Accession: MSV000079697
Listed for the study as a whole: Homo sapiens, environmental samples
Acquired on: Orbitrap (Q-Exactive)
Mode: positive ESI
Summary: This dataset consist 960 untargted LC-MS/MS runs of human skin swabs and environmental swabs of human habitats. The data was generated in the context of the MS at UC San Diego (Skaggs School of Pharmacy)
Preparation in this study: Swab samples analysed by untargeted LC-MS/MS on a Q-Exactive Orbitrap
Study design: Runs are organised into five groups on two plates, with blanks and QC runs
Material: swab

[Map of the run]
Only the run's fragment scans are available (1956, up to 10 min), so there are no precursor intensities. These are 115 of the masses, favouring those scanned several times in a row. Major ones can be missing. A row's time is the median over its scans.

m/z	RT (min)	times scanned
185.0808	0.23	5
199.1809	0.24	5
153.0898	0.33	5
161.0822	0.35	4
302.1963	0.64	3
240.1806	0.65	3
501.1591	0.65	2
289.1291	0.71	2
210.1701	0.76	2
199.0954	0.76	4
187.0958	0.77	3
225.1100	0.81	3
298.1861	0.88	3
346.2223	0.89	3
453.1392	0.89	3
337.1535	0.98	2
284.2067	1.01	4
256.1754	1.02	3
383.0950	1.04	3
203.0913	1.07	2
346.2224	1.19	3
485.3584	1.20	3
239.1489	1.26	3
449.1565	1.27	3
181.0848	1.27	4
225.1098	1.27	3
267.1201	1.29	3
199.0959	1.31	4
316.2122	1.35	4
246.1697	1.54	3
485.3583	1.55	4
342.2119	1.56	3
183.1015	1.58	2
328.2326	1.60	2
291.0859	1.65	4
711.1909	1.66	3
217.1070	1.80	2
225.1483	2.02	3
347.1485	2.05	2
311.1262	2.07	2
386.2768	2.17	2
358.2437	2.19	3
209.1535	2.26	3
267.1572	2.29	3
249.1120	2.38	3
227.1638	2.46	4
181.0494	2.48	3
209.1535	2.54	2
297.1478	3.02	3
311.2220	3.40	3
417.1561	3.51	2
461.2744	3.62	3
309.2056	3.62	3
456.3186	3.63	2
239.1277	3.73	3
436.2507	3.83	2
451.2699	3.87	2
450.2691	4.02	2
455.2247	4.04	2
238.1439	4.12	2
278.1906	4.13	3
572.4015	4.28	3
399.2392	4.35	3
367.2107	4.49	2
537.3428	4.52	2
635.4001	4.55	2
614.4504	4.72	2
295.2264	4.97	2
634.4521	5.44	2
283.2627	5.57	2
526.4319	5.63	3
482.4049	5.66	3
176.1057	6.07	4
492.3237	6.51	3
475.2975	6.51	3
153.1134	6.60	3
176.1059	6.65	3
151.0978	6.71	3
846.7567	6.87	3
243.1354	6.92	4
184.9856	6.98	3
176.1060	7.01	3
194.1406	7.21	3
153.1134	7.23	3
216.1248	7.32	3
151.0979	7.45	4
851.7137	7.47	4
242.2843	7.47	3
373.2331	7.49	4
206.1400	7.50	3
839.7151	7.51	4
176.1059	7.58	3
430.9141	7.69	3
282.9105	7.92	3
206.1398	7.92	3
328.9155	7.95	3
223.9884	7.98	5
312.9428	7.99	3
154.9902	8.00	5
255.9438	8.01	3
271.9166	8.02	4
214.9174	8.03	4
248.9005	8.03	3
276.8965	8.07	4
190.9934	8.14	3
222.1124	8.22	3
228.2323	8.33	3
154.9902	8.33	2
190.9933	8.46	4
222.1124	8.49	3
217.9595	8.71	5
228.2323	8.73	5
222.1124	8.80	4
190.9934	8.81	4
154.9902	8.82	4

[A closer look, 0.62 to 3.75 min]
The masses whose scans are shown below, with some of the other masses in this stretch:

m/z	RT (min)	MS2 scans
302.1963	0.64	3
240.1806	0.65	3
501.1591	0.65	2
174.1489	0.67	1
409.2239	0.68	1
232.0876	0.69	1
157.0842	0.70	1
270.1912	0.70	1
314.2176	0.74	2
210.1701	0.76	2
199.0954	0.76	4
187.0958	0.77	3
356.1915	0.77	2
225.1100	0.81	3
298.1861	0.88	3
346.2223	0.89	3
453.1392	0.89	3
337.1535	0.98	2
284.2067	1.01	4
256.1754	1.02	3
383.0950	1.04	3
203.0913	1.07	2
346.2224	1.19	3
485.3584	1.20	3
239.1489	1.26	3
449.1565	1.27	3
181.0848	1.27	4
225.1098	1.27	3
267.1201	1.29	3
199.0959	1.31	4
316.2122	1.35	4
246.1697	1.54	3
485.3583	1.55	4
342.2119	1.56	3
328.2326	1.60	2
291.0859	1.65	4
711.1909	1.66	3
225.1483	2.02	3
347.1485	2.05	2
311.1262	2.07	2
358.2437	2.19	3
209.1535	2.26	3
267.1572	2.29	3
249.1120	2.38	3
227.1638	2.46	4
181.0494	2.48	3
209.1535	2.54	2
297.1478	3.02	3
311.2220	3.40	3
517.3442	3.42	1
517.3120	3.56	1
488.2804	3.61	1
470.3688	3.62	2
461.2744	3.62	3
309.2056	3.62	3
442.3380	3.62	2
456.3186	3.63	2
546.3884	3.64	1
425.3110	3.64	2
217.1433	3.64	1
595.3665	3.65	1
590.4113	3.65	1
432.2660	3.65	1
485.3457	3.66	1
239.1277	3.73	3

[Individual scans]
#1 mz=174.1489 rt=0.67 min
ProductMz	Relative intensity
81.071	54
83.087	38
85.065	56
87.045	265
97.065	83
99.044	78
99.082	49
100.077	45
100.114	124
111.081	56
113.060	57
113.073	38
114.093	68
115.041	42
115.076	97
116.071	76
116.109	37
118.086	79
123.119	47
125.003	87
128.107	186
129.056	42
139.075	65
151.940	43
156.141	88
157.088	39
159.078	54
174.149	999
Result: C9H20NO2+; most likely C9H19NO2 as [M+H]+. No structure assigned.

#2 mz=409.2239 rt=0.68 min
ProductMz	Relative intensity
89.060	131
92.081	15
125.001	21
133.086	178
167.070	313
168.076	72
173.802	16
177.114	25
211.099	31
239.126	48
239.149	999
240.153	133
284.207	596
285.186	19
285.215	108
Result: Small ions: 89.060 C4H9O2+. No confident formula. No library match.

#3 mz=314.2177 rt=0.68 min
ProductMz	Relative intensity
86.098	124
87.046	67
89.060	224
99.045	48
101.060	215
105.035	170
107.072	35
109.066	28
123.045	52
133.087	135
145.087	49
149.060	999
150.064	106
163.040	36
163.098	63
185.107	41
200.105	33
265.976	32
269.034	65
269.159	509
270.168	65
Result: Ion formula probably C13H32NO7+. Confidence 0.70.
Peaks:
- m/z 89.060 C4H9O2+
- m/z 101.060 C5H9O2+
- m/z 123.045 C7H7O2+
- m/z 145.087 C7H13O3+
- m/z 149.060 C9H9O2+
- m/z 269.159 C11H25O7+

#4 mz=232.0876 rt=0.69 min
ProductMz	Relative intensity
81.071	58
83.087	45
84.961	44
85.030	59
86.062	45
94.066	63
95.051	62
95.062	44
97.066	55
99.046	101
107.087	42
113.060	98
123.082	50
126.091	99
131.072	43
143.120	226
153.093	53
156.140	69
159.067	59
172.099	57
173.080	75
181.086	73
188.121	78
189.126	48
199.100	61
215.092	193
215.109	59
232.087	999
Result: No confident formula. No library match.

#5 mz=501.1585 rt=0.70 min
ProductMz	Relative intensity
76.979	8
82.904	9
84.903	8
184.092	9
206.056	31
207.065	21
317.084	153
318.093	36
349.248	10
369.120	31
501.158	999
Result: [M+Na]+ of C20H30O13; a weak lead is COc1cc(OC)c(OC2OC(COC3OCC(O)(CO)C3O)C(O)C(O)C2O)c(OC)c1 or something close to it. Confidence 0.50.
Peaks:
- m/z 207.065 C11H11O4+
- m/z 317.084 C11H18NaO9+
- m/z 501.158 C20H30NaO13+ (precursor)

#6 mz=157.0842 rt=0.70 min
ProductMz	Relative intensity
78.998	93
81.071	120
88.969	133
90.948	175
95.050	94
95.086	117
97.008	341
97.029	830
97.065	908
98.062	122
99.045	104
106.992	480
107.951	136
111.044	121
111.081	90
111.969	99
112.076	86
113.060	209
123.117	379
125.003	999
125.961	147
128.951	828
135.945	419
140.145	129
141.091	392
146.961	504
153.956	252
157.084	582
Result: Ion formula probably C6H14NaO3+. The call may need more than this one scan. Some main peaks are unassigned, so the spectrum may be mixed.

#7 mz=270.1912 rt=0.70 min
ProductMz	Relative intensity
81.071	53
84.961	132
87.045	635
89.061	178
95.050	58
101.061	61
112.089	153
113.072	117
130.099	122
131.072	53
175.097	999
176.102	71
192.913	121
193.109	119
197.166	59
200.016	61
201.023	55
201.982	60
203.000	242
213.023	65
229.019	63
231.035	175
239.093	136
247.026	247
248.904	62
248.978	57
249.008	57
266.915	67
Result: C11H28NO6+; most likely C11H24O6 as [M+NH4]+. No structure assigned. A better scan would help confirm this. Confidence 0.74.
Peaks:
- m/z 81.071 C6H9+
- m/z 87.045 C4H7O2+
- m/z 95.050 C6H7O+
- m/z 101.061 C5H9O2+
- m/z 175.097 C8H15O4+

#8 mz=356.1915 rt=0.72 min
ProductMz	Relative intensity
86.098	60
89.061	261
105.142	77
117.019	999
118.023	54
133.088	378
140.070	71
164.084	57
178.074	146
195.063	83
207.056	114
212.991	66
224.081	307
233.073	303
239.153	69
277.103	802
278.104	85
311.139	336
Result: Ion formula probably C14H30NO9+. A better scan would help confirm this.

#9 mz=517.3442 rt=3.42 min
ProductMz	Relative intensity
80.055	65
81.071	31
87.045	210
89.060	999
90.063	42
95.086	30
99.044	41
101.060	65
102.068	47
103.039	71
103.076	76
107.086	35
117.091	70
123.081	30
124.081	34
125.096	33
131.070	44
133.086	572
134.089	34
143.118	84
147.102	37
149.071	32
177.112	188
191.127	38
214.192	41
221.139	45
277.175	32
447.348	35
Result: Small ions: 117.091 C6H13O2+, 103.076 C5H11O2+, 103.039 C4H7O3+, 101.060 C5H9O2+, 89.060 C4H9O2+, 87.045 C4H7O2+. Possible markers: 89.060 (polyethylene glycol unit). No confident formula. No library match.

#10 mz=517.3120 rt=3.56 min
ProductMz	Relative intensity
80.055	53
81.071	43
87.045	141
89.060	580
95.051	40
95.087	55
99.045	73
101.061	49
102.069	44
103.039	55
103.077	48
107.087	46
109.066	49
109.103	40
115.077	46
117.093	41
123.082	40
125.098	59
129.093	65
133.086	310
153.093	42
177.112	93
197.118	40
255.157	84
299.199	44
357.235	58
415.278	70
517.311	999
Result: Small ions: 103.039 C4H7O3+, 99.045 C5H7O2+, 89.060 C4H9O2+, 87.045 C4H7O2+. Possible markers: 89.060 (polyethylene glycol unit). No confident formula. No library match.

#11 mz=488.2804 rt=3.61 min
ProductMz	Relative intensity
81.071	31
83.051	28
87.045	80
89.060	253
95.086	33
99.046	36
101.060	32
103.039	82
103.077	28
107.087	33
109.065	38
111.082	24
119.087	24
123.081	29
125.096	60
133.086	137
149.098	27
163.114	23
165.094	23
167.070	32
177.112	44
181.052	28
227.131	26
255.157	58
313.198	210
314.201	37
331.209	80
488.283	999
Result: Small ions: 125.096 C8H13O+, 123.081 C8H11O+, 109.065 C7H9O+, 103.039 C4H7O3+, 101.060 C5H9O2+, 95.086 C7H11+, 89.060 C4H9O2+, 81.071 C6H9+. Possible markers: 89.060 (polyethylene glycol unit). No confident formula. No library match.

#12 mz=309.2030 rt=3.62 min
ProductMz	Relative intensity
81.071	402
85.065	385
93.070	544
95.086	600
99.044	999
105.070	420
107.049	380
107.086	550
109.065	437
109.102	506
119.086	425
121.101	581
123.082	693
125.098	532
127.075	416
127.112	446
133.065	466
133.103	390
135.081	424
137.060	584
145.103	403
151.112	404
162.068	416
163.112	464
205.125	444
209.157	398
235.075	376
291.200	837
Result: Small ions: 127.112 C8H15O+, 127.075 C7H11O2+, 109.102 C8H13+, 109.065 C7H9O+, 107.086 C8H11+, 107.049 C7H7O+, 105.070 C8H9+, 99.044 C5H7O2+, 95.086 C7H11+, 93.070 C7H9+, 85.065 C5H9O+, 81.071 C6H9+. No confident formula. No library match.

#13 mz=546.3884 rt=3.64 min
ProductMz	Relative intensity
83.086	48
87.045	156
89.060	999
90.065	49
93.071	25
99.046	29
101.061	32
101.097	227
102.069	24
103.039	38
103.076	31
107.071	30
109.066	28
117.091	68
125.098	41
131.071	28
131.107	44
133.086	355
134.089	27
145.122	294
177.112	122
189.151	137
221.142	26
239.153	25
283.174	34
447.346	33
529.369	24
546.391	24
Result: Small ions: 117.091 C6H13O2+, 101.097 C6H13O+, 89.060 C4H9O2+, 87.045 C4H7O2+. Possible markers: 89.060 (polyethylene glycol unit). Candidate ion formulas, none certain: C27H58NNaO6P+ 0.22. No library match.

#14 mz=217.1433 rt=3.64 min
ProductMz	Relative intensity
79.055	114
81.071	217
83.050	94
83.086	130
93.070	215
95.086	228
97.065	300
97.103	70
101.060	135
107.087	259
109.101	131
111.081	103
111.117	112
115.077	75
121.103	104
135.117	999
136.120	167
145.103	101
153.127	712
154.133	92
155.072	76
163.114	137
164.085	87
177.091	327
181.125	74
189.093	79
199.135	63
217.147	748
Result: Neutral losses: CH2O2 + H2O to 153.127. Small ions: 153.127 C10H17O+, 111.117 C8H15+, 111.081 C7H11O+, 109.101 C8H13+, 101.060 C5H9O2+, 97.065 C6H9O+, 95.086 C7H11+, 83.086 C6H11+, 83.050 C5H7O+, 81.071 C6H9+. No confident formula. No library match.

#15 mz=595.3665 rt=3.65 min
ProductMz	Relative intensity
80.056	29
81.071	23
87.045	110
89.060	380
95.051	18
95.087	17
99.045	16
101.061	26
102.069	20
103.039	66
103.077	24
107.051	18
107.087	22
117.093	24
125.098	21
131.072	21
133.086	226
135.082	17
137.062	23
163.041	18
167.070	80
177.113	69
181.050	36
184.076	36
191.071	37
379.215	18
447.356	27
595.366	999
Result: C27H56NaO12+; most likely C27H56O12 as [M+Na]+. No structure assigned. Confidence 0.72. Class: Organooxygen compounds. Another ion of the same compound would help confirm this.
Peaks:
- m/z 87.045 C4H7O2+
- m/z 89.060 C4H9O2+
- m/z 103.039 C4H7O3+
- m/z 167.070 C9H11O3+
- m/z 177.113 C8H17O4+
- m/z 181.050 C9H9O4+
- m/z 191.071 C11H11O3+
- m/z 595.366 C27H56NaO12+ (precursor)

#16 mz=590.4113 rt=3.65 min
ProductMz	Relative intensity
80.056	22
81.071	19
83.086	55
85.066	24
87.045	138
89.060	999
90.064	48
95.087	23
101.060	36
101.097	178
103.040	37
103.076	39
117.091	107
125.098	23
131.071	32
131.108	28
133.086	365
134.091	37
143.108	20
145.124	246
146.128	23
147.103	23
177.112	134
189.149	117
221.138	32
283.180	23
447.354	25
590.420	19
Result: Elutes with scan 15, and the two masses fit one molecule, C27H56O12, as [M+Na]+ there and [M+NH4]+ here. The ion is then C27H60NO12+.
Ranked candidates for C27H56O12 [M+NH4]+:
- CC(CO)OCC(C)OCC(C)OCC(C)OCC(C)OCCOCCOCCOCCOCCOCCO (in silico) 0.13
- CCC(C)COCCOCCOCCOCCOCCOCCOCCOCCOCCOCCOCCO 0.07
- CCCCCOCCOCCOCCOCCOCCOCCOCCOCCOCCOCCOCCO 0.03
- not listed 0.77
Peaks:
- m/z 83.086 C6H11+
- m/z 87.045 C4H7O2+
- m/z 89.060 C4H9O2+
- m/z 101.097 C6H13O+
- m/z 117.091 C6H13O2+
- m/z 177.112 C8H17O4+
- m/z 189.149 C10H21O3+

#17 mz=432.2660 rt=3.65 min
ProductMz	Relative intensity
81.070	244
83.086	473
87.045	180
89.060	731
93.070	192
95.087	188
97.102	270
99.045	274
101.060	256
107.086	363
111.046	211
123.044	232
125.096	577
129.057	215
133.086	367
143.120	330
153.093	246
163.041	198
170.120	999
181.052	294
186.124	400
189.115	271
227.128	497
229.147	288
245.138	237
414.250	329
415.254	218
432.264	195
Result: Small ions: 125.096 C8H13O+, 123.044 C7H7O2+, 107.086 C8H11+, 101.060 C5H9O2+, 99.045 C5H7O2+, 97.102 C7H13+, 93.070 C7H9+, 89.060 C4H9O2+, 87.045 C4H7O2+, 83.086 C6H11+, 81.070 C6H9+. Possible markers: 89.060 (polyethylene glycol unit). No confident formula. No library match.

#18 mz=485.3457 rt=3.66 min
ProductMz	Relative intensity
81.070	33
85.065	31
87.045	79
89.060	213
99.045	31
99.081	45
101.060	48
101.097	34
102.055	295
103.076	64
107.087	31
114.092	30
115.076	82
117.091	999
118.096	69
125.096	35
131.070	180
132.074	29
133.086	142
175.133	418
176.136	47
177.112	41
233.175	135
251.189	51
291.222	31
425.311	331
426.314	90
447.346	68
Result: Ion formula probably C22H49N2O9+. Confidence 0.53.
Peaks:
- m/z 87.045 C4H7O2+
- m/z 89.060 C4H9O2+
- m/z 99.081 C6H11O+
- m/z 101.060 C5H9O2+
- m/z 102.055 C4H8NO2+
- m/z 103.076 C5H11O2+
- m/z 115.076 C6H11O2+
- m/z 117.091 C6H13O2+
- m/z 131.070 C6H11O3+
- m/z 175.133 C9H19O3+
- m/z 177.112 C8H17O4+
- m/z 233.175 C12H25O4+
- m/z 425.311 C21H45O8+

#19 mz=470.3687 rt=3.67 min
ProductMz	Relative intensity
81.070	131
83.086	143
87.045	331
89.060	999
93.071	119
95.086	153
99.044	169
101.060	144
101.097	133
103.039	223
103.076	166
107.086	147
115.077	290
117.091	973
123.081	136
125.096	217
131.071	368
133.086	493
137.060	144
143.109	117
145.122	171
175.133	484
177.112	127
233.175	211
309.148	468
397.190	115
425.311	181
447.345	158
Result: C23H52NO8+; most likely C23H48O8 as [M+NH4]+. No structure assigned. Confidence 0.74.
Ranked candidates for C23H48O8 [M+NH4]+:
- CCOCC(C)OCC(C)OCC(C)OCC(C)OCC(C)OCC(C)OCC(C)O 0.37
- CCOC(C)COC(C)COC(C)COC(C)COC(C)COC(C)COC(C)CO 0.09
- not listed 0.54
Peaks:
- m/z 81.070 C6H9+
- m/z 83.086 C6H11+
- m/z 87.045 C4H7O2+
- m/z 89.060 C4H9O2+
- m/z 95.086 C7H11+
- m/z 99.044 C5H7O2+
- m/z 101.060 C5H9O2+
- m/z 101.097 C6H13O+
- m/z 103.039 C4H7O3+
- m/z 103.076 C5H11O2+
- m/z 107.086 C8H11+
- m/z 117.091 C6H13O2+
- m/z 123.081 C8H11O+
- m/z 125.096 C8H13O+
- m/z 131.071 C6H11O3+
- m/z 137.060 C8H9O2+
- m/z 145.122 C8H17O2+
- m/z 175.133 C9H19O3+
- m/z 177.112 C8H17O4+
- m/z 233.175 C12H25O4+
- m/z 425.311 C21H45O8+

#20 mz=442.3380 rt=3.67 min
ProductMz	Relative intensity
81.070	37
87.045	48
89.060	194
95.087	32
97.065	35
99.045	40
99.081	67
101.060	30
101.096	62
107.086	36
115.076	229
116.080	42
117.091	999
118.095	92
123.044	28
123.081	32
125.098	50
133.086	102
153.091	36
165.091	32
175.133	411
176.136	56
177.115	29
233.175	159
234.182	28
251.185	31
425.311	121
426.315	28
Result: Likely PPG (7), CC(O)COC(C)COC(C)COC(C)COC(C)COC(C)COC(C)CO or a close isomer (C21H44O8, [M+NH4]+). Confidence 0.79. Class: Organooxygen compounds.
Ranked candidates for C21H44O8 [M+NH4]+:
- PPG (7), CC(O)COC(C)COC(C)COC(C)COC(C)COC(C)COC(C)CO 0.43
- OCCCOCCCOCCCOCCCOCCCOCCCOCCCO 0.10
- CC(O)COCC(C)OCC(C)OCC(C)OCC(C)OCC(C)OCC(C)O 0.07
- not listed 0.40
Peaks:
- m/z 87.045 C4H7O2+
- m/z 89.060 C4H9O2+
- m/z 99.081 C6H11O+
- m/z 101.096 C6H13O+
- m/z 115.076 C6H11O2+
- m/z 117.091 C6H13O2+
- m/z 175.133 C9H19O3+
- m/z 233.175 C12H25O4+
- m/z 425.311 C21H45O8+

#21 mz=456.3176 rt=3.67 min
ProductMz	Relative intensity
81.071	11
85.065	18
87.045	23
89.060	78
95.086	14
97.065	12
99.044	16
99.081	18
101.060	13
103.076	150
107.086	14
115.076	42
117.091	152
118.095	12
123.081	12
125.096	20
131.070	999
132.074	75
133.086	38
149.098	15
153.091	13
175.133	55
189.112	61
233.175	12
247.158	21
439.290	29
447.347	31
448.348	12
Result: C21H46NO9+; most likely C21H42O9 as [M+NH4]+. No structure assigned. A better scan would help confirm this. Confidence 0.81.
Ranked candidates for C21H42O9 [M+NH4]+:
- CC(O)COC(C)COC(C)COC(C)COC(C)COC(C)COC(C)C(=O)O (in silico) 0.15
- CC(O)COC(C)COC(C)COC(C)COC(C)COC(C)COCCC(=O)O 0.06
- not listed 0.79
Peaks:
- m/z 89.060 C4H9O2+
- m/z 103.076 C5H11O2+
- m/z 115.076 C6H11O2+
- m/z 117.091 C6H13O2+
- m/z 131.070 C6H11O3+
- m/z 175.133 C9H19O3+
- m/z 189.112 C9H17O4+

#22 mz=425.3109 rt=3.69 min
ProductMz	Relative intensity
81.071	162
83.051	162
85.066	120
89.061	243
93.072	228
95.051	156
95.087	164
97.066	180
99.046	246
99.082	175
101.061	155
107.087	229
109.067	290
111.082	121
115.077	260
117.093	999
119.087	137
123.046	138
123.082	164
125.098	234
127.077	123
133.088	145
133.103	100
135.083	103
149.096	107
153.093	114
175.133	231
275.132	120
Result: Elutes with scan 20, and the two masses fit one molecule, C21H44O8, as [M+NH4]+ there and [M+H]+ here. So this ion is probably C21H45O8+.

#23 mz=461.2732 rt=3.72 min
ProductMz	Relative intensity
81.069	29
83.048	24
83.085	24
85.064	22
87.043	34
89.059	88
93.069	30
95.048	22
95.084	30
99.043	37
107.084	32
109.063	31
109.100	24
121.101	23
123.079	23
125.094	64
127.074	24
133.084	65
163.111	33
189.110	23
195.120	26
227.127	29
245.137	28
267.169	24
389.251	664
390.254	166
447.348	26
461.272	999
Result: Elutes with scan 21, and the two masses fit one molecule, C21H42O9, as [M+NH4]+ there and [M+Na]+ here. So this ion is probably C21H42NaO9+.
Ranked candidates for C21H42O9 [M+Na]+:
- CC(O)COC(C)COC(C)COC(C)COC(C)COC(C)COCCC(=O)O 0.15
- CC(O)COC(C)COC(C)COC(C)COC(C)COC(C)COC(C)C(=O)O (in silico) 0.07
- not listed 0.78
Peaks:
- m/z 99.043 C3H8NaO2+
- m/z 109.063 C5H10NaO+
- m/z 125.094 C6H14NaO+
- m/z 163.111 C11H15O+
- m/z 227.127 C10H20NaO4+
- m/z 245.137 C10H22NaO5+
- m/z 389.251 C18H38NaO7+
- m/z 461.272 C21H42NaO9+ (precursor)

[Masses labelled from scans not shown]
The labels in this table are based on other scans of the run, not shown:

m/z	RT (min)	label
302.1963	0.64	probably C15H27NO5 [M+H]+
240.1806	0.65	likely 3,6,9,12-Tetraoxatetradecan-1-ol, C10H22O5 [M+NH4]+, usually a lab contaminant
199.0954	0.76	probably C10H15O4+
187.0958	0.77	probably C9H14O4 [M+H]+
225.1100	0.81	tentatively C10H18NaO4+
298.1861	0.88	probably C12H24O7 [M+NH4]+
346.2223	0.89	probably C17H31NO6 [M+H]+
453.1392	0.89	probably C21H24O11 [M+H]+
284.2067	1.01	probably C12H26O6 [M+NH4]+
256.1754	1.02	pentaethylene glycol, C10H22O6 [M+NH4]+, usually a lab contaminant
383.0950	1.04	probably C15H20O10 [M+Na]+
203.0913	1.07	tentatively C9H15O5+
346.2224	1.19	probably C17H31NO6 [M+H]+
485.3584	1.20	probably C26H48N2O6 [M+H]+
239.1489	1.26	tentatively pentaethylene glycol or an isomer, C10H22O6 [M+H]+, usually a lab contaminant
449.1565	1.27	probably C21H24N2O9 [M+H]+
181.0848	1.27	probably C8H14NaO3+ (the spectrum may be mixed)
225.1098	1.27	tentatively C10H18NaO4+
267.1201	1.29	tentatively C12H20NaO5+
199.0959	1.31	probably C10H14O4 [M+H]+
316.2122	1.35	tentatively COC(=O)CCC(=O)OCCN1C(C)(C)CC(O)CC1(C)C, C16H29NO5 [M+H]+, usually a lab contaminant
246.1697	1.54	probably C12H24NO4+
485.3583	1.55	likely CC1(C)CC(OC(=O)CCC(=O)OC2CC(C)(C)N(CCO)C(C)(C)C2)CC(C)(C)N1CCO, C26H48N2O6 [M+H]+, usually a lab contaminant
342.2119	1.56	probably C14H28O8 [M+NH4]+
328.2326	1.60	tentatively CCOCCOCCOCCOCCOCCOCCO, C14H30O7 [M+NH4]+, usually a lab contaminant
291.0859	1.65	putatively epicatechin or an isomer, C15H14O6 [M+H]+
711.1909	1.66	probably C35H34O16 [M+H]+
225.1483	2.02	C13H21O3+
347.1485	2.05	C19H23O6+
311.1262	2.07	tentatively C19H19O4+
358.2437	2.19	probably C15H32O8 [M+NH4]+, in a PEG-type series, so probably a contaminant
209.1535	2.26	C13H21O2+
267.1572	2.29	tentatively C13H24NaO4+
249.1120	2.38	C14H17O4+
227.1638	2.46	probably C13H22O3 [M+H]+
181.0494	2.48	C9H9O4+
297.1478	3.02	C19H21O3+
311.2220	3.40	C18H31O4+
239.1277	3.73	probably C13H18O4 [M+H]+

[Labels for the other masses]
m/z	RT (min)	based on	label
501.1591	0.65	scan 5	tentatively COc1cc(OC)c(OC2OC(COC3OCC(O)(CO)C3O)C(O)C(O)C2O)c(OC)c1 or an isomer, C20H30O13 [M+Na]+
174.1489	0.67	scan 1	probably C9H19NO2 [M+H]+
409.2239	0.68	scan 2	not assigned
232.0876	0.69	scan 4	not assigned
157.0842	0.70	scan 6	tentatively C6H14NaO3+ (the spectrum may be mixed)
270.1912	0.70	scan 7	probably C11H24O6 [M+NH4]+
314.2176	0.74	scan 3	tentatively C13H32NO7+
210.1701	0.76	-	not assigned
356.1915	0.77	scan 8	tentatively C14H30NO9+
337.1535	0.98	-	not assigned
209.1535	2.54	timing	probably [M+H-H2O]+ of the molecule that gives 227.1638 (C13H22O3)
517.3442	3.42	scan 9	not assigned
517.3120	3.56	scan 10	not assigned
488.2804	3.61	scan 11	not assigned
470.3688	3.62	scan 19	probably C23H48O8 [M+NH4]+
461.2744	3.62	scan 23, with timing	probably [M+Na]+ of the molecule that gives 456.3186 (C21H42O9)
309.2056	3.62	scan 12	not assigned
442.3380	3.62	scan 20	likely PPG (7) or an isomer, C21H44O8 [M+NH4]+, usually a lab contaminant
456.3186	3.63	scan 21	probably C21H42O9 [M+NH4]+
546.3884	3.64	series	likely a PEG-type polymer or detergent, one of a series with steps of C2H4O
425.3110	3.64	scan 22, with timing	probably [M+H]+ of the molecule that gives 442.3380 (likely PPG (7) or an isomer), usually a lab contaminant
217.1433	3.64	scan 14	not assigned
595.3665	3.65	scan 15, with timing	probably [M+Na]+ of the molecule that gives 590.4113 (C27H56O12)
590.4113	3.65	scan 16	probably C27H56O12 [M+NH4]+
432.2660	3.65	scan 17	not assigned
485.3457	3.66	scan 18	tentatively C22H49N2O9+

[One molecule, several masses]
- At 2.46 min, 2 masses probably come from one molecule, C13H22O3: 227.1638 [M+H]+ and 209.1535 [M+H-H2O]+.
- At 3.62 min, 2 masses probably come from one molecule, likely PPG (7) or an isomer (C21H44O8), usually a lab contaminant: 442.3380 [M+NH4]+ and 425.3110 [M+H]+.
- At 3.63 min, 2 masses probably come from one molecule, C21H42O9: 456.3186 [M+NH4]+ and 461.2744 [M+Na]+.
- At 3.65 min, 2 masses probably come from one molecule, C27H56O12: 590.4113 [M+NH4]+ and 595.3665 [M+Na]+.